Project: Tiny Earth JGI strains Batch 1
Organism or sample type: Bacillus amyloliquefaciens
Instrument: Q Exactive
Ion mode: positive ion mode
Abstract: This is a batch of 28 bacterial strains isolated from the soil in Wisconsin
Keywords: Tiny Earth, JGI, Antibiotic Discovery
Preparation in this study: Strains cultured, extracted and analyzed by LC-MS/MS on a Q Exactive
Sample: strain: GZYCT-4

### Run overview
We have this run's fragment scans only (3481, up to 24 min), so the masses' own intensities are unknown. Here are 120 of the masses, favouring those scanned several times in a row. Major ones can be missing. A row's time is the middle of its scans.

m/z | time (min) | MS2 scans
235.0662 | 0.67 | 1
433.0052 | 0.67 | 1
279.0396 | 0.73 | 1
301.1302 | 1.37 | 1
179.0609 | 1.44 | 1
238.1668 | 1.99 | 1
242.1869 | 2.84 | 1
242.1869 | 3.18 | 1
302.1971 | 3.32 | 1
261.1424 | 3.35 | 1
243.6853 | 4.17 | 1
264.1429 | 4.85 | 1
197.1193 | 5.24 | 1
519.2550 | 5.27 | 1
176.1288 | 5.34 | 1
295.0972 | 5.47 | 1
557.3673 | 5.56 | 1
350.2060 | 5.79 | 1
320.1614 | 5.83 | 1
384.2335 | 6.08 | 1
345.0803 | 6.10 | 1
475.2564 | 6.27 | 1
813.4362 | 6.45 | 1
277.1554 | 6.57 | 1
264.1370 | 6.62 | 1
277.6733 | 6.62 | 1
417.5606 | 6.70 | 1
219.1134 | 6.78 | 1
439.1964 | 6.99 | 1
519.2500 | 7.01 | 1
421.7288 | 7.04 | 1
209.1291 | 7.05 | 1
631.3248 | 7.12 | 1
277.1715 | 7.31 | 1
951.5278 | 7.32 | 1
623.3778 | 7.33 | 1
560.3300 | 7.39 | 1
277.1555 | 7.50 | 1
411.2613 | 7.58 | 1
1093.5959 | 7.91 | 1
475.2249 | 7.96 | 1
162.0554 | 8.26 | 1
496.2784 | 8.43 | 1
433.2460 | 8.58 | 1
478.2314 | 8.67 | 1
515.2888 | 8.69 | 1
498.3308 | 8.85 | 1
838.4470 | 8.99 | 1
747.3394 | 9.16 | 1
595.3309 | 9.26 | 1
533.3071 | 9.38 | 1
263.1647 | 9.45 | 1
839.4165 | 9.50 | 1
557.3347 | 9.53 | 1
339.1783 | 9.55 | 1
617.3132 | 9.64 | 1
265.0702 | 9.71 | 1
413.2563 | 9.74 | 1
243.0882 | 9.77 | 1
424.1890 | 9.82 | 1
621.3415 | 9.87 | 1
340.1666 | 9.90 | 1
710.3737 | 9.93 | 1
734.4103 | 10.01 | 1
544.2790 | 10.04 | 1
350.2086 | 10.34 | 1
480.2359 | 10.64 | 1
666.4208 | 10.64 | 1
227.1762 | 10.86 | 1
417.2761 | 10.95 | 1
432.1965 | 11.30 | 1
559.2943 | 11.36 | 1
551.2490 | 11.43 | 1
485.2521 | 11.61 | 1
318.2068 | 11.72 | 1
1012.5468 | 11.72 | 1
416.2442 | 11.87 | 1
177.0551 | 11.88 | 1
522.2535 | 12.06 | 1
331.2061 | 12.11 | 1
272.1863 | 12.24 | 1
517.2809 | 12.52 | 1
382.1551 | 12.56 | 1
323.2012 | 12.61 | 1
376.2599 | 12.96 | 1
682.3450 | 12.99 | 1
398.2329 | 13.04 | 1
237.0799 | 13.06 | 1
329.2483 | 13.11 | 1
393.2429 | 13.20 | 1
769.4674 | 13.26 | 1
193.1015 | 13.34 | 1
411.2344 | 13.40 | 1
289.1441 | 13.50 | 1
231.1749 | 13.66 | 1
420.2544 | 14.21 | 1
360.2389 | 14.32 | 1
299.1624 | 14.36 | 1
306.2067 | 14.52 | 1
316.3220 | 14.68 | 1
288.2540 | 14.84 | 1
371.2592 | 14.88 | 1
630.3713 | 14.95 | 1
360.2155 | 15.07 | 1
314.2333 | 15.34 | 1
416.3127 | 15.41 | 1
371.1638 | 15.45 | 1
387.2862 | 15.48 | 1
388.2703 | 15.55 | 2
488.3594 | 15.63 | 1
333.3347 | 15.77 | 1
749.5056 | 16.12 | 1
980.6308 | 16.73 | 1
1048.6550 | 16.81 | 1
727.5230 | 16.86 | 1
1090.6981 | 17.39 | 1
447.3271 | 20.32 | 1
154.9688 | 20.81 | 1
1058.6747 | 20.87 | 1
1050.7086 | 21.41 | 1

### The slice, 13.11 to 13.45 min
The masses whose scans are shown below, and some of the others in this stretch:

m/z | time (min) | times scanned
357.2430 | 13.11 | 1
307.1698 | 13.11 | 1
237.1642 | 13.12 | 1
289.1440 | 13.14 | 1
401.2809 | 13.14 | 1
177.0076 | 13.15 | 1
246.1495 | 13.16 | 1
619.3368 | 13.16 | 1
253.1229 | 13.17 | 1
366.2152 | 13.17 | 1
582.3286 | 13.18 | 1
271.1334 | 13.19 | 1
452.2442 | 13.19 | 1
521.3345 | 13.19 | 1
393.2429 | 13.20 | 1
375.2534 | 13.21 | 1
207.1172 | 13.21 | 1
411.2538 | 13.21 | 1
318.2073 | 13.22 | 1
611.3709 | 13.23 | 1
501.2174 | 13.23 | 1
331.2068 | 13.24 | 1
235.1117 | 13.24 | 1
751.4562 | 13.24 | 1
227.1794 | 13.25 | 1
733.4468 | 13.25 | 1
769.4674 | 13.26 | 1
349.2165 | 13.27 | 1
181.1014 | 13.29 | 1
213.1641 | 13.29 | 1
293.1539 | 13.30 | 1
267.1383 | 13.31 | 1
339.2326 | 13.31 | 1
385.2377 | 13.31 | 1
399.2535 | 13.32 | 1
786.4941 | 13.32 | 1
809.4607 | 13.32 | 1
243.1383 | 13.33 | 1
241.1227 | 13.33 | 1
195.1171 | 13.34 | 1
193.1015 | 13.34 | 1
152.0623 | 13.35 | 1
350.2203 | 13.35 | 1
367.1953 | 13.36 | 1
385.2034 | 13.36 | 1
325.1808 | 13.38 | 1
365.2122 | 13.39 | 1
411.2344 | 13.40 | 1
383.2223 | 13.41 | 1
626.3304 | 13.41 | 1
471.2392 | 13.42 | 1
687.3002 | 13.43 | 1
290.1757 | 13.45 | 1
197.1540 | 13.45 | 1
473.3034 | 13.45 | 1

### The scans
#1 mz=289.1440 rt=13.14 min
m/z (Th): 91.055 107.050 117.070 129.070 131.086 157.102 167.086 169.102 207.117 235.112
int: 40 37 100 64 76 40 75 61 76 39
Ion formula C17H21O4+; adduct and structure open. Confidence 1.00.
Peak assignments:
235.112 = C17H15O+ (3 H2O lost)
207.117 = C16H15+
169.102 = C13H13+ (C4H8O4 lost)
167.086 = C13H11+ (C4H10O4 lost)
157.102 = C12H13+ (C5H8O4 lost)
131.086 = C10H11+ (C7H10O4 lost)
129.070 = C10H9+ (C7H12O4 lost)
117.070 = C9H9+ (C8H12O4 lost)
107.050 = C7H7O+ (C10H14O3 lost)
91.055 = C7H7+ (C10H14O4 lost)

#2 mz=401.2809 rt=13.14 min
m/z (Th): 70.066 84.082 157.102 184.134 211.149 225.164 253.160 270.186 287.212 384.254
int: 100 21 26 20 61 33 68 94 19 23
Tentative composition C24H37N2O3+. Confidence 0.74.
Peak assignments:
384.254 = C24H34NO3+ (NH3 lost)
287.212 = C18H27N2O+ (C6H10O2 lost)
270.186 = C18H24NO+ (C6H13NO2 lost)
253.160 = C18H21O+ (C6H16N2O2 lost)
225.164 = C17H21+ (C7H16N2O3 lost)
211.149 = C16H19+ (C8H18N2O3 lost)
184.134 = C10H18NO2+
157.102 = C12H13+
84.082 = C5H10N+
70.066 = C4H8N+

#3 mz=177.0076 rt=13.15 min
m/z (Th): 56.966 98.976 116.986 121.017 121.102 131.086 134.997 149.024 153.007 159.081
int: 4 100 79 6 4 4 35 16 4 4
Likely calcium adduct ion: CaC4H9O5+. Confidence 0.91.

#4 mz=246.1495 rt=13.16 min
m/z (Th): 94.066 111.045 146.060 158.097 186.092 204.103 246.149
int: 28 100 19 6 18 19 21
Likely formula C15H19NO2 ([M+H]+, ion C15H20NO2+). Confidence 0.82.
Peak assignments:
246.149 = C15H20NO2+ precursor
204.103 = C12H14NO2+ (C3H6 lost)
186.092 = C12H12NO+ (C3H8O lost)
158.097 = C11H12N+ (C4H8O2 lost)
146.060 = C9H8NO+ (C6H12O lost)
111.045 = C6H7O2+ (C9H13N lost)
94.066 = C6H8N+ (C9H12O2 lost)

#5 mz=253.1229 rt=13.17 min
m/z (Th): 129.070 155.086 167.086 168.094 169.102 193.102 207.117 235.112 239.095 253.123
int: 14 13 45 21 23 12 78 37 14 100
Ion formula C17H17O2+; adduct and structure open. Confidence 0.99.
Peak assignments:
253.123 = C17H17O2+ precursor
235.112 = C17H15O+ (H2O lost)
207.117 = C16H15+ (CH2O2 lost)
193.102 = C15H13+ (C2H4O2 lost)
169.102 = C13H13+ (C4H4O2 lost)
168.094 = C13H12+•
167.086 = C13H11+ (C4H6O2 lost)
155.086 = C12H11+ (C5H6O2 lost)
129.070 = C10H9+ (C7H8O2 lost)

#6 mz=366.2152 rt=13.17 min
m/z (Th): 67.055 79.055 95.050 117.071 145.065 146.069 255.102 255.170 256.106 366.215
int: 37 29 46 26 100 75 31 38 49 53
By mass alone: 117.071 C9H9+, 95.050 C6H7O+. No formula scored well. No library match.

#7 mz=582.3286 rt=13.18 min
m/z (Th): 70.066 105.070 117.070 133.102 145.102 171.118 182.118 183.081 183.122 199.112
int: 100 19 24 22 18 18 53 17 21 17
Ion formula C30H48NO10+; adduct and structure open. Confidence 0.97.
Peak assignments:
199.112 = C14H15O+
183.081 = C13H11O+
182.118 = C10H16NO2+
171.118 = C13H15+
145.102 = C11H13+
133.102 = C10H13+
117.070 = C9H9+
105.070 = C8H9+

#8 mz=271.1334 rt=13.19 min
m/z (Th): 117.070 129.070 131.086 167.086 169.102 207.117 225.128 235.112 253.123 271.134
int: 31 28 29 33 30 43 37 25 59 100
Ion formula C17H19O3+; adduct and structure open. Confidence 0.99.
Peak assignments:
271.134 = C17H19O3+ precursor
253.123 = C17H17O2+ (H2O lost)
235.112 = C17H15O+ (2 H2O lost)
225.128 = C16H17O+ (CH2O2 lost)
207.117 = C16H15+ (CH2O2 + H2O lost)
169.102 = C13H13+ (C4H6O3 lost)
167.086 = C13H11+ (C4H8O3 lost)
131.086 = C10H11+ (C7H8O3 lost)
129.070 = C10H9+ (C7H10O3 lost)
117.070 = C9H9+ (C8H10O3 lost)

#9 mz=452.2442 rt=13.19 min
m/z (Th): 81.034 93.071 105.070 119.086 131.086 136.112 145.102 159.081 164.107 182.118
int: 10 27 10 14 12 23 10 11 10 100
Tentative composition C27H34NO5+. Confidence 0.58.
Peak assignments:
182.118 = C10H16NO2+
164.107 = C10H14NO+
159.081 = C11H11O+
145.102 = C11H13+
136.112 = C9H14N+
131.086 = C10H11+
119.086 = C9H11+
105.070 = C8H9+
93.071 = C7H9+
81.034 = C5H5O+

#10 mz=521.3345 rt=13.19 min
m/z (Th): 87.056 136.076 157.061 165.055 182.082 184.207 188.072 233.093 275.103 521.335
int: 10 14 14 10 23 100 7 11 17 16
Formula candidates: C27H45N4O6+ 0.76. If right, neutral C27H44N4O6, [M+H]+. Under C27H45N4O6+: assigned product ions: 275.103 C14H15N2O4+, 233.093 C12H13N2O3+, 188.072 C11H10NO2+, 184.207 C12H26N+, 182.082 C9H12NO3+, 165.055 C9H9O3+, 157.061 C6H9N2O3+, 136.076 C8H10NO+, 87.056 C3H7N2O+. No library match.

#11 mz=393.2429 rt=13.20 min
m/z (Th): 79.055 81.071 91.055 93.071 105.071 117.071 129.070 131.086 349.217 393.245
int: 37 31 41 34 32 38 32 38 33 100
Tentative composition C26H33O3+. Confidence 0.64.
Peak assignments:
393.245 = C26H33O3+ precursor
349.217 = C24H29O2+ (C2H4O lost)
131.086 = C10H11+
129.070 = C10H9+
117.071 = C9H9+
105.071 = C8H9+
93.071 = C7H9+
91.055 = C7H7+
81.071 = C6H9+
79.055 = C6H7+

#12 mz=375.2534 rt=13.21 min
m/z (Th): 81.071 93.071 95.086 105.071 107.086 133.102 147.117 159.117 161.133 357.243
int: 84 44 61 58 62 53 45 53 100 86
[M+H]+ of C23H34O4; a weak lead is Digitoxigenin, CC12CCC(O)CC1CCC1C2CCC2(C)C(C3=CC(=O)OC3)CCC12O or something close to it. Confidence 0.54.
Peak assignments:
357.243 = C23H33O3+ (H2O lost)
161.133 = C12H17+
159.117 = C12H15+
147.117 = C11H15+
133.102 = C10H13+
107.086 = C8H11+
105.071 = C8H9+
95.086 = C7H11+
93.071 = C7H9+
81.071 = C6H9+
Candidates for C23H34O4 [M+H]+, with the chance of each:
Digitoxigenin, CC12CCC(O)CC1CCC1C2CCC2(C)C(C3=CC(=O)OC3)CCC12O (0.17)
CC12CCC(O)CC1CCC1C2CCC2(C)C1CCC2(O)C1=CC(=O)OC1 (0.04)
something else (0.79)

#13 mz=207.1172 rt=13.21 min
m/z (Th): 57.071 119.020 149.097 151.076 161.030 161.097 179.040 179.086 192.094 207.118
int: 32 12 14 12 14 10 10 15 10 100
Ion formula C16H15+; adduct and structure open. May be an in-source fragment.

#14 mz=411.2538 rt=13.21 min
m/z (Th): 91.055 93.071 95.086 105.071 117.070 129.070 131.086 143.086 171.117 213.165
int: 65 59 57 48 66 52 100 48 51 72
Ion formula C26H35O4+; adduct and structure open. Confidence 1.00.
Peak assignments:
213.165 = C16H21+ (C10H14O4 lost)
171.117 = C13H15+
143.086 = C11H11+
131.086 = C10H11+
129.070 = C10H9+
117.070 = C9H9+
105.071 = C8H9+
95.086 = C7H11+
93.071 = C7H9+
91.055 = C7H7+

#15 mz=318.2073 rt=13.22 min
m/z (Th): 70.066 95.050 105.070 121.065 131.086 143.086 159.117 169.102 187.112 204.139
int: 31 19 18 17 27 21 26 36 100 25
Ion formula C19H28NO3+; adduct and structure open. Confidence 1.00.
Peak assignments:
204.139 = C13H18NO+ (C6H10O2 lost)
187.112 = C13H15O+ (C6H13NO2 lost)
169.102 = C13H13+ (C6H15NO3 lost)
159.117 = C12H15+ (C7H13NO3 lost)
143.086 = C11H11+ (C8H17NO3 lost)
131.086 = C10H11+ (C9H17NO3 lost)
121.065 = C8H9O+ (C11H19NO2 lost)
105.070 = C8H9+
95.050 = C6H7O+
70.066 = C4H8N+

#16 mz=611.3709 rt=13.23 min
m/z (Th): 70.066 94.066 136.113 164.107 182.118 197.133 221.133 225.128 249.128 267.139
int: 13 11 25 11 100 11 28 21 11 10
By mass alone: 164.107 C10H14NO+, 136.113 C9H14N+, 94.066 C6H8N+. Formula candidates: C35H51N2O7+ 0.47. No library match.

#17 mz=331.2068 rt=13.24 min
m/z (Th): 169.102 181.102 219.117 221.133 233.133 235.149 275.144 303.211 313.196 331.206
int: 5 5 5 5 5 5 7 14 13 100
Tentative composition C24H27O+. Confidence 0.76.
Peak assignments:
331.206 = C24H27O+ precursor
313.196 = C24H25+ (H2O lost)
303.211 = C23H27+ (CO lost)
275.144 = C20H19O+ (C4H8 lost)
235.149 = C18H19+ (C6H8O lost)
233.133 = C18H17+ (C6H10O lost)
221.133 = C17H17+ (C7H10O lost)
219.117 = C17H15+ (C7H12O lost)
181.102 = C14H13+ (C10H14O lost)
169.102 = C13H13+ (C11H14O lost)

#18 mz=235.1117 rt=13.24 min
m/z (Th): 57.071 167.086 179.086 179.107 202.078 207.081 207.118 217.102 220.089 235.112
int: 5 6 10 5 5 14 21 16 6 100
Ion formula C17H15O+; adduct and structure open. Confidence 0.98.
Peak assignments:
235.112 = C17H15O+ precursor
220.089 = C16H12O+•
217.102 = C17H13+ (H2O lost)
207.118 = C16H15+ (CO lost)
207.081 = C15H11O+ (C2H4 lost)
202.078 = C16H10+•
179.086 = C14H11+ (C3H4O lost)
167.086 = C13H11+ (C4H4O lost)

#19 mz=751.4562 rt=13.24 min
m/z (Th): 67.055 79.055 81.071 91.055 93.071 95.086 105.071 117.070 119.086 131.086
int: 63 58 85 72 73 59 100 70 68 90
By mass alone: 131.086 C10H11+, 119.086 C9H11+, 117.070 C9H9+, 105.071 C8H9+, 95.086 C7H11+, 93.071 C7H9+, 91.055 C7H7+, 79.055 C6H7+. No formula scored well. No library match.

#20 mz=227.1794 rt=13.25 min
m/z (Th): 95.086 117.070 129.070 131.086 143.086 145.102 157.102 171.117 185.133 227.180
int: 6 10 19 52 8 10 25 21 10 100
Ion formula C17H23+; adduct and structure open. Confidence 1.00.
Peak assignments:
227.180 = C17H23+ precursor
185.133 = C14H17+ (C3H6 lost)
171.117 = C13H15+ (C4H8 lost)
157.102 = C12H13+ (C5H10 lost)
145.102 = C11H13+ (C6H10 lost)
143.086 = C11H11+ (C6H12 lost)
131.086 = C10H11+ (C7H12 lost)
129.070 = C10H9+ (C7H14 lost)
117.070 = C9H9+ (C8H14 lost)
95.086 = C7H11+ (C10H12 lost)

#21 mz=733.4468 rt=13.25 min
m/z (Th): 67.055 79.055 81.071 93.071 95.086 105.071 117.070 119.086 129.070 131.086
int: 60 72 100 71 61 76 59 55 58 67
By mass alone: 131.086 C10H11+, 129.070 C10H9+, 119.086 C9H11+, 117.070 C9H9+, 105.071 C8H9+, 95.086 C7H11+, 93.071 C7H9+. No formula scored well. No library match.

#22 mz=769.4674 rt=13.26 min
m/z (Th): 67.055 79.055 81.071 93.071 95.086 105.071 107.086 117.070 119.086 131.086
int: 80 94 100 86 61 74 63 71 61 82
By mass alone: 131.086 C10H11+, 119.086 C9H11+, 117.070 C9H9+, 107.086 C8H11+, 105.071 C8H9+, 95.086 C7H11+, 93.071 C7H9+, 81.071 C6H9+, 79.055 C6H7+. No formula scored well. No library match.

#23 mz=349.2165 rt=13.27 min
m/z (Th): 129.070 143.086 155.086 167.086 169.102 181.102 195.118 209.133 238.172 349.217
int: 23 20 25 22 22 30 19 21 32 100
Ion formula C24H29O2+; adduct and structure open. Confidence 0.99.
Peak assignments:
349.217 = C24H29O2+ precursor
238.172 = C18H22+•
209.133 = C16H17+ (C8H12O2 lost)
195.118 = C15H15+ (C9H14O2 lost)
181.102 = C14H13+ (C10H16O2 lost)
169.102 = C13H13+ (C11H16O2 lost)
167.086 = C13H11+ (C11H18O2 lost)
155.086 = C12H11+ (C12H18O2 lost)
143.086 = C11H11+
129.070 = C10H9+

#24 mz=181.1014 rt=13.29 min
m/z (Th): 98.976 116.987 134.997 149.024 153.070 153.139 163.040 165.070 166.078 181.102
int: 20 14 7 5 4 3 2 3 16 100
Tentative composition C14H13+. May be an in-source fragment.

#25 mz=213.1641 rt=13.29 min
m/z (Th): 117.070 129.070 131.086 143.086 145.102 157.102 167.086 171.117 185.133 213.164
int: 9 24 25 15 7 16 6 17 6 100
Ion formula C16H21+; adduct and structure open. Confidence 1.00.
Peak assignments:
213.164 = C16H21+ precursor
185.133 = C14H17+ (C2H4 lost)
171.117 = C13H15+ (C3H6 lost)
157.102 = C12H13+ (C4H8 lost)
145.102 = C11H13+ (C5H8 lost)
143.086 = C11H11+ (C5H10 lost)
131.086 = C10H11+ (C6H10 lost)
129.070 = C10H9+ (C6H12 lost)
117.070 = C9H9+ (C7H12 lost)

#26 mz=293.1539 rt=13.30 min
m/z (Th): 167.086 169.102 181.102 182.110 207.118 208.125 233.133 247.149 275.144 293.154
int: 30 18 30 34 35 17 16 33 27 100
Ion formula C20H21O2+; adduct and structure open. Confidence 1.00.
Peak assignments:
293.154 = C20H21O2+ precursor
275.144 = C20H19O+ (H2O lost)
247.149 = C19H19+ (CH2O2 lost)
233.133 = C18H17+ (C2H4O2 lost)
208.125 = C16H16+•
207.118 = C16H15+ (C4H6O2 lost)
182.110 = C14H14+•
181.102 = C14H13+ (C6H8O2 lost)
169.102 = C13H13+ (C7H8O2 lost)
167.086 = C13H11+ (C7H10O2 lost)

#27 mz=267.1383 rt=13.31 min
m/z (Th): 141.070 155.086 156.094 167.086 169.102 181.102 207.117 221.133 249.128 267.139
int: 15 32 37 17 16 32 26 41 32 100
Ion formula C18H19O2+; adduct and structure open. Confidence 0.99.
Peak assignments:
267.139 = C18H19O2+ precursor
249.128 = C18H17O+ (H2O lost)
221.133 = C17H17+ (CH2O2 lost)
207.117 = C16H15+ (C2H4O2 lost)
181.102 = C14H13+ (C4H6O2 lost)
169.102 = C13H13+ (C5H6O2 lost)
167.086 = C13H11+ (C5H8O2 lost)
156.094 = C12H12+•
155.086 = C12H11+ (C6H8O2 lost)
141.070 = C11H9+ (C7H10O2 lost)

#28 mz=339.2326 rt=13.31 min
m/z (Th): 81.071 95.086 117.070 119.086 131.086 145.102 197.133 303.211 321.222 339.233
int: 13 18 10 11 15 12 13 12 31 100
Ion formula C23H31O2+; adduct and structure open. Confidence 0.99.
Peak assignments:
339.233 = C23H31O2+ precursor
321.222 = C23H29O+ (H2O lost)
303.211 = C23H27+ (2 H2O lost)
197.133 = C15H17+ (C8H14O2 lost)
145.102 = C11H13+ (C12H18O2 lost)
131.086 = C10H11+
119.086 = C9H11+
117.070 = C9H9+
95.086 = C7H11+
81.071 = C6H9+

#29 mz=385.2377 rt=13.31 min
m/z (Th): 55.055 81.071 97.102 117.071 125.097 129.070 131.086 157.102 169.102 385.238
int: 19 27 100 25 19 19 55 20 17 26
Ion formula C24H33O4+; adduct and structure open. Confidence 1.00.
Peak assignments:
385.238 = C24H33O4+ precursor
169.102 = C13H13+
157.102 = C12H13+
131.086 = C10H11+
129.070 = C10H9+
125.097 = C8H13O+
117.071 = C9H9+
97.102 = C7H13+
81.071 = C6H9+
55.055 = C4H7+

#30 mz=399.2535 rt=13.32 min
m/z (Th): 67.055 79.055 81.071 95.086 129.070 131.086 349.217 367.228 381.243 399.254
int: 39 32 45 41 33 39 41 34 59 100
Ion formula C25H35O4+; adduct and structure open. Confidence 1.00.
Peak assignments:
399.254 = C25H35O4+ precursor
381.243 = C25H33O3+ (H2O lost)
367.228 = C24H31O3+ (CH4O lost)
349.217 = C24H29O2+
131.086 = C10H11+
129.070 = C10H9+
95.086 = C7H11+
81.071 = C6H9+
79.055 = C6H7+
67.055 = C5H7+
Candidates for C25H36O5 [M+H-H2O]+, with the chance of each:
Remiprostol, COC(=O)CCC=CCCC1C(=O)CC(O)C1C=CCC(C)(O)C=CC1=CCCC1 (0.20)
something else (0.80)

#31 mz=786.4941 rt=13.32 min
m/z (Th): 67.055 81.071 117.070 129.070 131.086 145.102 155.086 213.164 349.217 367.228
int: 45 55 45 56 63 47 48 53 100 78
By mass alone: 155.086 C12H11+, 145.102 C11H13+, 131.086 C10H11+, 129.070 C10H9+, 117.070 C9H9+. No formula scored well. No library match.

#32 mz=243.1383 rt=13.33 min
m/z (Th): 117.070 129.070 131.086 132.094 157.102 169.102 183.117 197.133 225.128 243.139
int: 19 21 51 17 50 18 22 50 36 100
Ion formula C16H19O2+; adduct and structure open. Confidence 1.00.
Peak assignments:
243.139 = C16H19O2+ precursor
225.128 = C16H17O+ (H2O lost)
197.133 = C15H17+ (CH2O2 lost)
183.117 = C14H15+ (C2H4O2 lost)
169.102 = C13H13+ (C3H6O2 lost)
157.102 = C12H13+ (C4H6O2 lost)
132.094 = C10H12+•
131.086 = C10H11+ (C6H8O2 lost)
129.070 = C10H9+ (C6H10O2 lost)
117.070 = C9H9+ (C7H10O2 lost)

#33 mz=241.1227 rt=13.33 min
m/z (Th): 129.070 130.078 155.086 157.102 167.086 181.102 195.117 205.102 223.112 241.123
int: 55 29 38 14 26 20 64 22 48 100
Ion formula C16H17O2+; adduct and structure open. Confidence 0.99.
Peak assignments:
241.123 = C16H17O2+ precursor
223.112 = C16H15O+ (H2O lost)
205.102 = C16H13+ (2 H2O lost)
195.117 = C15H15+ (CH2O2 lost)
181.102 = C14H13+ (C2H4O2 lost)
167.086 = C13H11+ (C3H6O2 lost)
157.102 = C12H13+ (C4H4O2 lost)
155.086 = C12H11+ (C4H6O2 lost)
130.078 = C10H10+•
129.070 = C10H9+ (C6H8O2 lost)

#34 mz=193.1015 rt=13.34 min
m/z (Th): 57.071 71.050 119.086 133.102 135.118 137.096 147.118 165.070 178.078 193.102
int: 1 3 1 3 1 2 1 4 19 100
Ion formula C15H13+; adduct and structure open. Confidence 0.98.
Peak assignments:
193.102 = C15H13+ precursor
178.078 = C14H10+•
165.070 = C13H9+ (C2H4 lost)

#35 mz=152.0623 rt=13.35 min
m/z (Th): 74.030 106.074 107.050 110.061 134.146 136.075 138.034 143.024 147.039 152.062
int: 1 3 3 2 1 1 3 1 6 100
No formula scored well. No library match.

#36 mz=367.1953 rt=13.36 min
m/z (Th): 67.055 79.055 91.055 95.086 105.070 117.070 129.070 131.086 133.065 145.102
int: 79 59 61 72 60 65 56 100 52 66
By mass alone: 145.102 C11H13+, 131.086 C10H11+, 129.070 C10H9+, 117.070 C9H9+, 105.070 C8H9+, 95.086 C7H11+, 91.055 C7H7+. No formula scored well. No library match.

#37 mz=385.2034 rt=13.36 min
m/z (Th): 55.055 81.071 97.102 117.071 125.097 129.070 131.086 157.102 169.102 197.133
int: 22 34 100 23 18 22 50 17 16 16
By mass alone: 169.102 C13H13+, 157.102 C12H13+, 131.086 C10H11+, 129.070 C10H9+, 125.097 C8H13O+, 117.071 C9H9+, 97.102 C7H13+. No formula scored well. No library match.

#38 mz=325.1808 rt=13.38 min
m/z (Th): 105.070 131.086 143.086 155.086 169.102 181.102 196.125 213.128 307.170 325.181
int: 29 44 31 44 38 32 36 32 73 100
Ion formula C21H25O3+; adduct and structure open. Confidence 0.99.
Peak assignments:
325.181 = C21H25O3+ precursor
307.170 = C21H23O2+ (H2O lost)
213.128 = C15H17O+ (C6H8O2 lost)
196.125 = C15H16+•
181.102 = C14H13+ (C7H12O3 lost)
169.102 = C13H13+ (C8H12O3 lost)
155.086 = C12H11+ (C9H14O3 lost)
143.086 = C11H11+ (C10H14O3 lost)
131.086 = C10H11+ (C11H14O3 lost)
105.070 = C8H9+

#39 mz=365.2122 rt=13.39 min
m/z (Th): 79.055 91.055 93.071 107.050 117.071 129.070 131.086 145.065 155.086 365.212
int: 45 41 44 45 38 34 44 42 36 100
Ion formula C24H29O3+; adduct and structure open. Confidence 1.00.
Peak assignments:
365.212 = C24H29O3+ precursor
155.086 = C12H11+
145.065 = C10H9O+
131.086 = C10H11+
129.070 = C10H9+
117.071 = C9H9+
107.050 = C7H7O+
93.071 = C7H9+
91.055 = C7H7+
79.055 = C6H7+

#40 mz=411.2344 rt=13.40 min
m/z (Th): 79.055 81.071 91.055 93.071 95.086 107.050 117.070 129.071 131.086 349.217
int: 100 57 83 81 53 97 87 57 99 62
Formula candidates: C17H35N2O9+ 0.59. Under C17H35N2O9+: fragment formulas: 131.086 C10H11+, 129.071 C10H9+, 117.070 C9H9+, 107.050 C7H7O+, 95.086 C7H11+, 93.071 C7H9+, 91.055 C7H7+, 81.071 C6H9+, 79.055 C6H7+. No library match.

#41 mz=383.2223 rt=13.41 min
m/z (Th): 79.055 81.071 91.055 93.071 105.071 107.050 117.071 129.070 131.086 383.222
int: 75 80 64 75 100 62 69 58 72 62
Ion formula C24H31O4+; adduct and structure open. Confidence 1.00.
Peak assignments:
383.222 = C24H31O4+ precursor
131.086 = C10H11+
129.070 = C10H9+
117.071 = C9H9+
107.050 = C7H7O+
105.071 = C8H9+
93.071 = C7H9+
91.055 = C7H7+
81.071 = C6H9+
79.055 = C6H7+

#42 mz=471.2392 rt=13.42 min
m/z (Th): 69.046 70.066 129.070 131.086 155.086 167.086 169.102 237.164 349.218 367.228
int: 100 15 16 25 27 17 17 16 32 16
By mass alone: 169.102 C13H13+, 155.086 C12H11+, 131.086 C10H11+, 129.070 C10H9+. No formula scored well. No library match.

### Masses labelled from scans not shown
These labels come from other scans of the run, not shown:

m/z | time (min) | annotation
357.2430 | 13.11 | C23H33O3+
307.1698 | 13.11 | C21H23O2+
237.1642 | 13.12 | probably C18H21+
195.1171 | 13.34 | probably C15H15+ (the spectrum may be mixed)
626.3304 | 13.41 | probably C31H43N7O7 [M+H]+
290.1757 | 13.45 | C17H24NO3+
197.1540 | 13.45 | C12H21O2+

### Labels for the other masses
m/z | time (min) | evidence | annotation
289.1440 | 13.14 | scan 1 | C17H21O4+
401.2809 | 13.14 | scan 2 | tentatively C24H37N2O3+
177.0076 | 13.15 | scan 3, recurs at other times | probably a calcium adduct ion (perhaps background, or a peak's tail)
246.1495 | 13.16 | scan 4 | probably C15H19NO2 [M+H]+
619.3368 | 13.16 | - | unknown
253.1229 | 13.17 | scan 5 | C17H17O2+
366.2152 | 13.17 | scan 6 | unknown
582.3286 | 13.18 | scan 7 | C30H48NO10+
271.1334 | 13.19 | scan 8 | C17H19O3+
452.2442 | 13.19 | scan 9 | tentatively C27H34NO5+
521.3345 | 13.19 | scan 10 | unknown
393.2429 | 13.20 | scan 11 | tentatively C26H33O3+
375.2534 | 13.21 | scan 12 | tentatively Digitoxigenin or an isomer, C23H34O4 [M+H]+
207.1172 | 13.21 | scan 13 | probably C16H15+
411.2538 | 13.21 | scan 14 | C26H35O4+
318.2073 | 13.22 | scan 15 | C19H28NO3+
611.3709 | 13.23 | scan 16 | unknown
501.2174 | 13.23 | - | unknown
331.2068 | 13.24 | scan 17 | tentatively C24H27O+
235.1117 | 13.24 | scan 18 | C17H15O+
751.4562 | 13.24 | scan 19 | unknown
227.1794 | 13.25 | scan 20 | C17H23+
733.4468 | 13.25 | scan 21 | unknown
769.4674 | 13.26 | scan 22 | unknown
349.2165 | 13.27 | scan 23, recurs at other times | C24H29O2+ (perhaps background, or a peak's tail)
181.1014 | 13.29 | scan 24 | tentatively C14H13+
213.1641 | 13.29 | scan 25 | C16H21+
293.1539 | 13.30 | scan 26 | C20H21O2+
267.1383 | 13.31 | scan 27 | C18H19O2+
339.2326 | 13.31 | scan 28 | C23H31O2+
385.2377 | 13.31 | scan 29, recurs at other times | C24H33O4+ (perhaps background, or a peak's tail)
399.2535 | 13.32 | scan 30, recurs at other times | C25H35O4+ (perhaps background, or a peak's tail)
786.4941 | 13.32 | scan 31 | unknown
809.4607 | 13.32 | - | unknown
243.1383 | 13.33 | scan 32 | C16H19O2+
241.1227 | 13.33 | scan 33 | C16H17O2+
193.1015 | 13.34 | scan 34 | C15H13+
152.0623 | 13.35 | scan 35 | unknown
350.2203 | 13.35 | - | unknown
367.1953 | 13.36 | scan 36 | unknown
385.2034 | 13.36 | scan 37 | unknown
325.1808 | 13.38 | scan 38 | C21H25O3+
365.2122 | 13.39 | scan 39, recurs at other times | C24H29O3+ (perhaps background, or a peak's tail)
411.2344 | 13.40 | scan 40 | unknown
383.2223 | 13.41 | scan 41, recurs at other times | C24H31O4+ (perhaps background, or a peak's tail)
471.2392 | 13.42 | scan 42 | unknown
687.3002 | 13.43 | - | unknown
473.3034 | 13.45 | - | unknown